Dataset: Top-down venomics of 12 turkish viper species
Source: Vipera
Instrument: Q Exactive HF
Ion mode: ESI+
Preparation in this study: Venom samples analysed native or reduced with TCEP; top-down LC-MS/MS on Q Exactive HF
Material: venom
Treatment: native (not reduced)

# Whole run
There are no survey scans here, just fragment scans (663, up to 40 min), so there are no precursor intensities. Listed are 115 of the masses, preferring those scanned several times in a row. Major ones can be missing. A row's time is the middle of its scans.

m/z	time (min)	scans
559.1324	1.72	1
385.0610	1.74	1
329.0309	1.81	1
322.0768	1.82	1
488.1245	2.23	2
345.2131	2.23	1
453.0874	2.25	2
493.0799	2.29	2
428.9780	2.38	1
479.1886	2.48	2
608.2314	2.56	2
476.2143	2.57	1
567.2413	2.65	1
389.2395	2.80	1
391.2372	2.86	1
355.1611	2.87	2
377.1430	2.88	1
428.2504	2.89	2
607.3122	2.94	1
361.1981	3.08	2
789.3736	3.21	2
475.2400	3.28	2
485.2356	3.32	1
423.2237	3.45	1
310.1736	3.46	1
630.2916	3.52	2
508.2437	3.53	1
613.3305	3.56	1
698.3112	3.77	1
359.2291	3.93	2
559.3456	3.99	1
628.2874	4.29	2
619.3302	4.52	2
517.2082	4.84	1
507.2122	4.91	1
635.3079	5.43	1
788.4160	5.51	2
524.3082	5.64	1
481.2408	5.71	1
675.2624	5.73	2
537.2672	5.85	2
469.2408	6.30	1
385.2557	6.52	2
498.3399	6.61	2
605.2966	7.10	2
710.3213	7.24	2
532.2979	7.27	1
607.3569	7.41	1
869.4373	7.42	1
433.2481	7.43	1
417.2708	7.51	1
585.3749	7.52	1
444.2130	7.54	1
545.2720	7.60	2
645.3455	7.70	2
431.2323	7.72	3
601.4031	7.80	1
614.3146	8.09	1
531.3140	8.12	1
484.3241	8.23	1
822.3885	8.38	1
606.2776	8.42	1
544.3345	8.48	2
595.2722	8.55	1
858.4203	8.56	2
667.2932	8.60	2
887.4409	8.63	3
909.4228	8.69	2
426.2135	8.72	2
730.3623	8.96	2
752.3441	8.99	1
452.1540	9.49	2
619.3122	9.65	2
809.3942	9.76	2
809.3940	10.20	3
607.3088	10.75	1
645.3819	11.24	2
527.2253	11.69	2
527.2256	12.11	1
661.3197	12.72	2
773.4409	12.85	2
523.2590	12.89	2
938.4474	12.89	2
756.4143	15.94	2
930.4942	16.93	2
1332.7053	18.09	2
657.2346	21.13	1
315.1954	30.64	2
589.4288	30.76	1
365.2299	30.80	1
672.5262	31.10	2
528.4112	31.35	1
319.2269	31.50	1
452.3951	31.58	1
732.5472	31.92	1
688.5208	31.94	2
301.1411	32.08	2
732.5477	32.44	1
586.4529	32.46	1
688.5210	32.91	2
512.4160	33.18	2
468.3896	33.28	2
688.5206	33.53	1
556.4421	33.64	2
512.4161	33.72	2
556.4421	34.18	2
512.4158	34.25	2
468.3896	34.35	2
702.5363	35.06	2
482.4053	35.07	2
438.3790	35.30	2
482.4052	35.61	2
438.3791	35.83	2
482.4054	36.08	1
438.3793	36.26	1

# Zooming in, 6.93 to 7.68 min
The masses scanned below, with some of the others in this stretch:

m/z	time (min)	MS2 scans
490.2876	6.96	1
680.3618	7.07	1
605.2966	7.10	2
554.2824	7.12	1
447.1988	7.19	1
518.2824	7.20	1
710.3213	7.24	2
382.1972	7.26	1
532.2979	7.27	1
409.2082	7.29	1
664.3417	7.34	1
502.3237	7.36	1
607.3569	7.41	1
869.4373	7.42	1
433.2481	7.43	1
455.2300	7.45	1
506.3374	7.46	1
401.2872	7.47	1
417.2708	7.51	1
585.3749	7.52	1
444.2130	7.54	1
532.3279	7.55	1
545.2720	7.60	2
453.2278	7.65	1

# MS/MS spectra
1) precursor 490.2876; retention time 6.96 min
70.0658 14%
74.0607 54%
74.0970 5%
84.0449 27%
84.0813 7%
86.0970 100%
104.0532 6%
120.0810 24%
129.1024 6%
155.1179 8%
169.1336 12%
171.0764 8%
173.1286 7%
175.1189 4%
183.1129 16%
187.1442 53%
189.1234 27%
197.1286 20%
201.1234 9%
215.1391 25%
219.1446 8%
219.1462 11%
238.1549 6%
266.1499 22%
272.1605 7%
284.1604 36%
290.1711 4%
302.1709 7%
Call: Fragments: 86.0970 C5H12N+, 74.0607 C3H8NO+. Best ion formula, uncertain: C21H40N5O8+. (p = 0.54).
Possible structures for C21H39N5O8 [M+H]+ (probability):
  CC(C)CC(N)C(=O)NC(CO)C(=O)NC(CC(C)C)C(=O)NC(C(=O)NCC(=O)O)C(C)O, p=0.11
  CC(C)CC(NC(=O)C(N)CO)C(=O)NC(C(=O)NC(CC(C)C)C(=O)NCC(=O)O)C(C)O (in silico), p=0.03
  CC(C)CC(NC(=O)C(N)CO)C(=O)NC(C(=O)NC(C(=O)NC(C)C(=O)O)C(C)C)C(C)O (in silico), p=0.03
  not listed, p=0.83

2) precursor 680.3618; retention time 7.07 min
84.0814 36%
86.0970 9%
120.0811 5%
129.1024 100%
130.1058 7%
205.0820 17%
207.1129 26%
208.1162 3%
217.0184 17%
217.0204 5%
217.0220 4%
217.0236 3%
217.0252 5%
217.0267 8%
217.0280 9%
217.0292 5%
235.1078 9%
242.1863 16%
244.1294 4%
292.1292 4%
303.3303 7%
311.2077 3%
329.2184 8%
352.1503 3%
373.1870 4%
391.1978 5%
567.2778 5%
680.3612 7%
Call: Low-mass fragments fit 129.1024 C6H13N2O+, 86.0970 C5H12N+, 84.0814 C5H10N+.

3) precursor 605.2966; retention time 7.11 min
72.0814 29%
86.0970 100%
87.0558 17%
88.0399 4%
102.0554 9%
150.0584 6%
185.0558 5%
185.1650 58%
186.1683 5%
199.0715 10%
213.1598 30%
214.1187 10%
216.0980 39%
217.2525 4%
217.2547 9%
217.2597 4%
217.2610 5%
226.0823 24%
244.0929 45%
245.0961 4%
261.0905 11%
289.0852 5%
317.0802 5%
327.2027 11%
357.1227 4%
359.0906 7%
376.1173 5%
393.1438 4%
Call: Assigned product ions: 244.0929 C9H14N3O5+, 216.0980 C8H14N3O4+, 185.1650 C10H21N2O+, 86.0970 C5H12N+. C25H45N6O9S+; most likely C25H44N6O9S as [M+H]+. No structure assigned. (p = 0.99)

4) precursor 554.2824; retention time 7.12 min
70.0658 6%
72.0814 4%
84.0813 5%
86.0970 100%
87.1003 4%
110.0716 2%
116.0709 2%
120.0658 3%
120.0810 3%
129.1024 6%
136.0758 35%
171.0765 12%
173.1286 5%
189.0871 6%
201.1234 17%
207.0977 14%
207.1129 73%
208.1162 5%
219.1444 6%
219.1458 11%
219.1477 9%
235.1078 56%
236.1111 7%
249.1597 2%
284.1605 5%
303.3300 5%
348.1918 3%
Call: Assigned ions: 207.1129 C11H15N2O2+, 86.0970 C5H12N+. Best ion formula, uncertain: C25H40N5O9+. (p = 0.57).
Possible structures for C25H39N5O9 [M+H]+ (probability):
  CC(C)CC(NC(=O)C(CO)NC(=O)C(N)Cc1ccccc1)C(=O)NC(CO)C(=O)NC(C(=O)O)C(C)O, p=0.05
  CC(C)CC(NC(=O)C(NC(=O)C(Cc1ccc(O)cc1)NC(=O)C(C)N)C(C)O)C(=O)NC(CO)C(=O)O (in silico), p=0.04
  CC(C)CC(NC(=O)C(NC(=O)C(Cc1ccc(O)cc1)NC(=O)C(N)CO)C(C)O)C(=O)NC(C)C(=O)O, p=0.03
  CCC(C)C(N)C(=O)NC(Cc1ccc(O)cc1)C(=O)NC(C)C(=O)NC(CO)C(=O)NC(C(=O)O)C(C)O (in silico), p=0.03
  not listed, p=0.85

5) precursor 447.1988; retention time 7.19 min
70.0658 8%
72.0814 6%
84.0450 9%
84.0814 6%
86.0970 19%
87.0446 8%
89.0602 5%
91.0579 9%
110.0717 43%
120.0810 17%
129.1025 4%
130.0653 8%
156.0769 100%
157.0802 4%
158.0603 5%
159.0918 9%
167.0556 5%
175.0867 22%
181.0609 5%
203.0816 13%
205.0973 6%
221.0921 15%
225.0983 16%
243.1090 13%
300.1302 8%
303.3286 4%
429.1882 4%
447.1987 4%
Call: Assigned product ions: 156.0769 C6H10N3O2+, 110.0717 C5H8N3+. C20H27N6O6+; most likely C20H26N6O6 as [M+H]+. No structure assigned. (p = 0.74).
Possible structures for C20H26N6O6 [M+H]+ (probability):
  NC(Cc1ccccc1)C(=O)NCC(=O)NC(CO)C(=O)NC(Cc1cnc[nH]1)C(=O)O (in silico), p=0.09
  NC(=O)CCC(N)C(=O)NC(Cc1ccc(O)cc1)C(=O)NC(Cc1cnc[nH]1)C(=O)O, p=0.04
  not listed, p=0.87

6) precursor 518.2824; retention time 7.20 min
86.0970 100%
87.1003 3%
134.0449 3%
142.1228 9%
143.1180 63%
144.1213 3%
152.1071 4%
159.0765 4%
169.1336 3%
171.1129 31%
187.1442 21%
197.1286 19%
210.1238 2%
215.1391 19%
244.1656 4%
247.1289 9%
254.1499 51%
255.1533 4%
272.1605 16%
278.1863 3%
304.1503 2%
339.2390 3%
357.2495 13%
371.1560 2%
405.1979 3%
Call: Peaks explained: 143.1180 C7H15N2O+, 86.0970 C5H12N+. Best ion formula, uncertain: C22H40N5O9+. (p = 0.57)

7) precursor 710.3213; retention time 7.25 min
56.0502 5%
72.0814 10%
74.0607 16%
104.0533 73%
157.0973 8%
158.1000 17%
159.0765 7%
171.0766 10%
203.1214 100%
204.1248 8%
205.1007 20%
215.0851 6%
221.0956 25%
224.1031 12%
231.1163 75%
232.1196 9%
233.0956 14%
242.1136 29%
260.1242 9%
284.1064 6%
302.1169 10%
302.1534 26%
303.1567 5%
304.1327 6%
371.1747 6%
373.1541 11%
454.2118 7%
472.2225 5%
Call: Low-mass fragments fit 171.0766 C7H11N2O3+, 159.0765 C6H11N2O3+, 74.0607 C3H8NO+, 72.0814 C4H10N+, 56.0502 C3H6N+.

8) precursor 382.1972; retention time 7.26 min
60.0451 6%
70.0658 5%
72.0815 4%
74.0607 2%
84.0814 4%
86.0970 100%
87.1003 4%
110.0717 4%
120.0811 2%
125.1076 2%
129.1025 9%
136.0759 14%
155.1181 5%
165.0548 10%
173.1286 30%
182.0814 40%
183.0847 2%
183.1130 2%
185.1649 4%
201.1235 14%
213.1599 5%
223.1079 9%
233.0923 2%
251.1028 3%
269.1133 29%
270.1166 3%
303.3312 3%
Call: Peaks explained: 182.0814 C9H12NO3+, 86.0970 C5H12N+. [M+H]+ of C18H27N3O6; a weak lead is Ile-Ser-Tyr, CCC(C)C(N)C(=O)NC(CO)C(=O)NC(Cc1ccc(O)cc1)C(=O)O or something close to it. (p = 0.53)

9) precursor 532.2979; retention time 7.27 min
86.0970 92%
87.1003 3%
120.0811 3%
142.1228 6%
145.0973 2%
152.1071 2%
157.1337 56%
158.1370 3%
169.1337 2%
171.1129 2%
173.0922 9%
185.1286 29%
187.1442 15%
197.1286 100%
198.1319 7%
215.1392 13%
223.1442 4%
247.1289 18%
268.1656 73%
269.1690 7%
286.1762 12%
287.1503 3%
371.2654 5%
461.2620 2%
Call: Assigned product ions: 268.1656 C13H22N3O3+, 197.1286 C10H17N2O2+, 157.1337 C8H17N2O+, 86.0970 C5H12N+. Best ion formula, uncertain: C23H42N5O9+. (p = 0.80).
Possible structures for C23H41N5O9 [M+H]+ (probability):
  CCC(C)C(NC(=O)C(C)N)C(=O)NC(C(=O)NC(C(=O)NC(CC(=O)O)C(=O)O)C(C)CC)C(C)O (in silico), p=0.05
  CCC(C)C(NC(=O)C(C)N)C(=O)NC(C(=O)NC(CC(C)C)C(=O)NC(CC(=O)O)C(=O)O)C(C)O (in silico), p=0.04
  CC(C)CC(NC(=O)C(N)C(C)O)C(=O)NC(C)C(=O)NC(C(=O)NC(CCC(=O)O)C(=O)O)C(C)C, p=0.04
  not listed, p=0.87

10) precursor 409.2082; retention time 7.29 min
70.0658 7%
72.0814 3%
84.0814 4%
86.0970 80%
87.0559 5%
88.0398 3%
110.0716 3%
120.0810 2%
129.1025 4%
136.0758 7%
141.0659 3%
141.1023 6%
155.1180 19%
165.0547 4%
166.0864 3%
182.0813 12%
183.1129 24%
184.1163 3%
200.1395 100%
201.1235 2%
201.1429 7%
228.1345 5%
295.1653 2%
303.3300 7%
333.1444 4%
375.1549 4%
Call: Fragments: 200.1395 C9H18N3O2+, 183.1129 C9H15N2O2+, 86.0970 C5H12N+. [M+H]+ of C19H28N4O6; a weak lead is Asn-Leu-Tyr, CC(C)CC(NC(=O)C(N)CC(N)=O)C(=O)NC(Cc1ccc(O)cc1)C(=O)O or something close to it. (p = 0.52).
Possible structures for C19H28N4O6 [M+H]+ (probability):
  Asn-Leu-Tyr, CC(C)CC(NC(=O)C(N)CC(N)=O)C(=O)NC(Cc1ccc(O)cc1)C(=O)O, p=0.42
  Asn-Ile-Tyr, CCC(C)C(NC(=O)C(N)CC(N)=O)C(=O)NC(Cc1ccc(O)cc1)C(=O)O, p=0.10
  not listed, p=0.48

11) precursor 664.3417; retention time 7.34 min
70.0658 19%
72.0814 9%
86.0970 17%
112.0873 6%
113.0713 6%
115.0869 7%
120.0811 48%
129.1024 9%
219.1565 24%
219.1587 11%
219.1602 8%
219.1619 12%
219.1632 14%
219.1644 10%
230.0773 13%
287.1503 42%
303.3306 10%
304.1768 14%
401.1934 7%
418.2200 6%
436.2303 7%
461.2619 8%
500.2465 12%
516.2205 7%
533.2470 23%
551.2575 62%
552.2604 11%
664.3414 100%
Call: Low-mass fragments fit 129.1024 C6H13N2O+, 120.0811 C8H10N+, 86.0970 C5H12N+, 72.0814 C4H10N+, 70.0658 C4H8N+.

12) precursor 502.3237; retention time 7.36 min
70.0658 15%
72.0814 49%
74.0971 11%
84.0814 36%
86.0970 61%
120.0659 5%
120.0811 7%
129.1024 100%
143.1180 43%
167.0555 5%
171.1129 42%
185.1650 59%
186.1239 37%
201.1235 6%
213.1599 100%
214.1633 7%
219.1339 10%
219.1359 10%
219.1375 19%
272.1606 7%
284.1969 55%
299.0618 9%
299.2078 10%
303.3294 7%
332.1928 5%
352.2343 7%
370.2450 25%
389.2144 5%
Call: Assigned product ions: 213.1599 C11H21N2O2+, 129.1024 C6H13N2O+. C23H44N5O7+; most likely C23H43N5O7 as [M+H]+. No structure assigned. (p = 0.73)

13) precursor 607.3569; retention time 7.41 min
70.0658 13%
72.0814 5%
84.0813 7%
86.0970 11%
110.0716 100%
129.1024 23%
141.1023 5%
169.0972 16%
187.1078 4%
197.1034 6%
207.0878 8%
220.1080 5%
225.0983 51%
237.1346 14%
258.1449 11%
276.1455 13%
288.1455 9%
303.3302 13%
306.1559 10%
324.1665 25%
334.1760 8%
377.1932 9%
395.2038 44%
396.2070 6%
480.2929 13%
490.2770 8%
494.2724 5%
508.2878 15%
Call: Assigned ions: 395.2038 C17H27N6O5+, 129.1024 C6H13N2O+, 110.0716 C5H8N3+. Best ion formula, uncertain: C28H47N8O7+. (p = 0.57)

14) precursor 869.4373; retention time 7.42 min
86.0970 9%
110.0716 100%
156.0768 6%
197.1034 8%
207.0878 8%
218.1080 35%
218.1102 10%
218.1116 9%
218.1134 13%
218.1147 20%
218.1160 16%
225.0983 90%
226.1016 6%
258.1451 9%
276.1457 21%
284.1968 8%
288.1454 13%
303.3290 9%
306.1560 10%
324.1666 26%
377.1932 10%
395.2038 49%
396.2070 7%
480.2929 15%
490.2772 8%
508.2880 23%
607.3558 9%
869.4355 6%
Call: Low-mass fragments fit 156.0768 C6H10N3O2+, 110.0716 C5H8N3+, 86.0970 C5H12N+.

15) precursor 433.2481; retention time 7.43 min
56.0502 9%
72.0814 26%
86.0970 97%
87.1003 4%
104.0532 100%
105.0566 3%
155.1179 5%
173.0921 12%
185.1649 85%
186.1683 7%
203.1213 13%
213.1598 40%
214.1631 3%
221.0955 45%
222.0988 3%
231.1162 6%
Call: Assigned product ions: 104.0532 C4H10NS+, 86.0970 C5H12N+. C19H37N4O5S+; most likely C19H36N4O5S as [M+H]+. No structure assigned. (p = 0.98)

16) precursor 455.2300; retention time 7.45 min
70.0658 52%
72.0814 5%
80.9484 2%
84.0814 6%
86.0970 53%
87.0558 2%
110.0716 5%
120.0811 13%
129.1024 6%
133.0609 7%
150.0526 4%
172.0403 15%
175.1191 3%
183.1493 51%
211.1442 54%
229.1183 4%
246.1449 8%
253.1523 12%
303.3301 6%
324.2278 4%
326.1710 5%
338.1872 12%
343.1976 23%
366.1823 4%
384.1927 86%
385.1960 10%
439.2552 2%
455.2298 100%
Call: Elutes with scan 15, and together they fit one molecule, C19H36N4O5S, as [M+H]+ there and [M+Na]+ here. The ion is then C19H36N4NaO5S+.

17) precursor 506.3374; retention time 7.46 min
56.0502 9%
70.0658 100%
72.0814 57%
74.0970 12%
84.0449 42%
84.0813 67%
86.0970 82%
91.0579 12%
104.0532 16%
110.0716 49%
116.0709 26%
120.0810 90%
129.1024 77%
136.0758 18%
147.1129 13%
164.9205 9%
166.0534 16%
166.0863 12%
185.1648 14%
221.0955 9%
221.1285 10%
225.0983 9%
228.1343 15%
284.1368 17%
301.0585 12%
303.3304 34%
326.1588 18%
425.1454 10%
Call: Low-mass fragments fit 129.1024 C6H13N2O+, 120.0810 C8H10N+, 86.0970 C5H12N+, 84.0813 C5H10N+, 70.0658 C4H8N+. Candidate ion formulas, none certain: C31H44N3O3+, score 0.35.

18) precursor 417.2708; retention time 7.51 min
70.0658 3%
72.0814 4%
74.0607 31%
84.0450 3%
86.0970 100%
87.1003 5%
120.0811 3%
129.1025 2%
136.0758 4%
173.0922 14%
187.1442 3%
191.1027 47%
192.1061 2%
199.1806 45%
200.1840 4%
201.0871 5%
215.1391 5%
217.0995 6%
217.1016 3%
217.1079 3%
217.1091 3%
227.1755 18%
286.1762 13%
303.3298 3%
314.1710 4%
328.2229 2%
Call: C19H37N4O6+; most likely C19H36N4O6 as [M+H]+. No structure assigned. (p = 0.95)

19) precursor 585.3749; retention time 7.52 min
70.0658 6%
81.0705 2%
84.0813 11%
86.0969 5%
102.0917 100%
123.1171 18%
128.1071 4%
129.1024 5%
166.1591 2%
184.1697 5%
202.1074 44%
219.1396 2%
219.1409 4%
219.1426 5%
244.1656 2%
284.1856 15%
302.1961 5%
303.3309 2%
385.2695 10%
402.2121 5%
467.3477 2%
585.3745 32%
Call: Assigned product ions: 385.2695 C20H37N2O5+, 284.1856 C15H26NO4+, 202.1074 C9H16NO4+, 123.1171 C9H15+, 102.0917 C5H12NO+, 84.0813 C5H10N+. Best ion formula, uncertain: C30H53N2O9+. (p = 0.69).
Possible structures for C30H52N2O9 [M+H]+ (probability):
  CC1(C)CC(OC(=O)CCC(=O)OC2CC(C)(C)N(CCOC(=O)CCC(=O)O)C(C)(C)C2)CC(C)(C)N1CCO (in silico), p=0.10
  not listed, p=0.90

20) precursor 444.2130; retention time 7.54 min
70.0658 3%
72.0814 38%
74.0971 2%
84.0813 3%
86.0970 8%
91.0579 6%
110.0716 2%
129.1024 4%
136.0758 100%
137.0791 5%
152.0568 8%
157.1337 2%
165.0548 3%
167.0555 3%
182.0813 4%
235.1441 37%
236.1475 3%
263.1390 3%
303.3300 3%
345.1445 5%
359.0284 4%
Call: Peaks explained: 235.1441 C13H19N2O2+, 136.0758 C8H10NO+, 72.0814 C4H10N+. [M+H]+ of C23H29N3O6; a weak lead is Val-Tyr-Tyr, CC(C)C(N)C(=O)NC(Cc1ccc(O)cc1)C(=O)NC(Cc1ccc(O)cc1)C(=O)O or something close to it. (p = 0.55)

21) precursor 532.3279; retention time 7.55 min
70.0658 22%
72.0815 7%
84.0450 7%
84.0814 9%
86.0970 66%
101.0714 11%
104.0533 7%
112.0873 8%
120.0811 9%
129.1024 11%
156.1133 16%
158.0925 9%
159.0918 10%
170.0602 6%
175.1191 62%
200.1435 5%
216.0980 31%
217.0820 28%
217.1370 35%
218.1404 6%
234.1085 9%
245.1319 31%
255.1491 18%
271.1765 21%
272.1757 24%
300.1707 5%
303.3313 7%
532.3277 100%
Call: Low-mass fragments fit 156.1133 C7H14N3O+, 129.1024 C6H13N2O+, 101.0714 C4H9N2O+, 86.0970 C5H12N+, 70.0658 C4H8N+.

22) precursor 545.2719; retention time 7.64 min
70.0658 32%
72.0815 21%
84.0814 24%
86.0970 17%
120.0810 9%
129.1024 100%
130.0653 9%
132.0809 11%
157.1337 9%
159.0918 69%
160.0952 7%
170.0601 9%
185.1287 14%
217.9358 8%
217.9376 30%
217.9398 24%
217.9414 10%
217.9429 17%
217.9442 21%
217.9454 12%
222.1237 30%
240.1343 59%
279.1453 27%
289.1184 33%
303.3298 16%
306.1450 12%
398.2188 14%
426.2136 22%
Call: Peaks explained: 159.0918 C10H11N2+, 129.1024 C6H13N2O+. Best ion formula, uncertain: C26H37N6O7+. (p = 0.57)

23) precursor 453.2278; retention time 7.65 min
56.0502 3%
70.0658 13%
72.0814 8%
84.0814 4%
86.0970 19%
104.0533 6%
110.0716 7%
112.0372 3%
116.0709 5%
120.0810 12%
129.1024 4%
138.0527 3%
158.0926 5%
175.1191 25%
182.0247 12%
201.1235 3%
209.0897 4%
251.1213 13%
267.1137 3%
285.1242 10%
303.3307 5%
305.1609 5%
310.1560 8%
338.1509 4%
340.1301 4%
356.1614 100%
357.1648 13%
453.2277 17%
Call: Low-mass fragments fit 120.0810 C8H10N+, 110.0716 C5H8N3+, 86.0970 C5H12N+, 72.0814 C4H10N+, 70.0658 C4H8N+.

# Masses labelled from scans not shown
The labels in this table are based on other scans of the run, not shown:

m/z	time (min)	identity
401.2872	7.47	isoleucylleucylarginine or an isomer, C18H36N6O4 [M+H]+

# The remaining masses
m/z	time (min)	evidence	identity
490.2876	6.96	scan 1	tentatively C21H40N5O8+
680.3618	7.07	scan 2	unknown
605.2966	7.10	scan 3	probably C25H44N6O9S [M+H]+
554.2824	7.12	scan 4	tentatively C25H40N5O9+
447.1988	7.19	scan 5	probably C20H26N6O6 [M+H]+
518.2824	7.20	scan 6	tentatively C22H40N5O9+
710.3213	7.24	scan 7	unknown
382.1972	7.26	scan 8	tentatively Ile-Ser-Tyr or an isomer, C18H27N3O6 [M+H]+
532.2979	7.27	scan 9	tentatively C23H42N5O9+
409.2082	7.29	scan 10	tentatively Asn-Leu-Tyr or an isomer, C19H28N4O6 [M+H]+
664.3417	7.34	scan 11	unknown
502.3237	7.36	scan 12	probably C23H43N5O7 [M+H]+
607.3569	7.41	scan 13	tentatively C28H47N8O7+
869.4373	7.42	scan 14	unknown
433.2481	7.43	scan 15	probably C19H36N4O5S [M+H]+
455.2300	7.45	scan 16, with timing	probably [M+Na]+ of the molecule that gives 433.2481 (C19H36N4O5S)
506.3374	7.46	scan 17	unknown
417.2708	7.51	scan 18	probably C19H36N4O6 [M+H]+
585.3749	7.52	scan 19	tentatively C30H53N2O9+
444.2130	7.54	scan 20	tentatively Val-Tyr-Tyr or an isomer, C23H29N3O6 [M+H]+
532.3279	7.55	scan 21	unknown
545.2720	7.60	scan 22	tentatively C26H37N6O7+
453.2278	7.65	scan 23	unknown

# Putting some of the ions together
- At 7.43 min, 2 masses probably come from one molecule, C19H36N4O5S: 433.2481 [M+H]+ and 455.2300 [M+Na]+.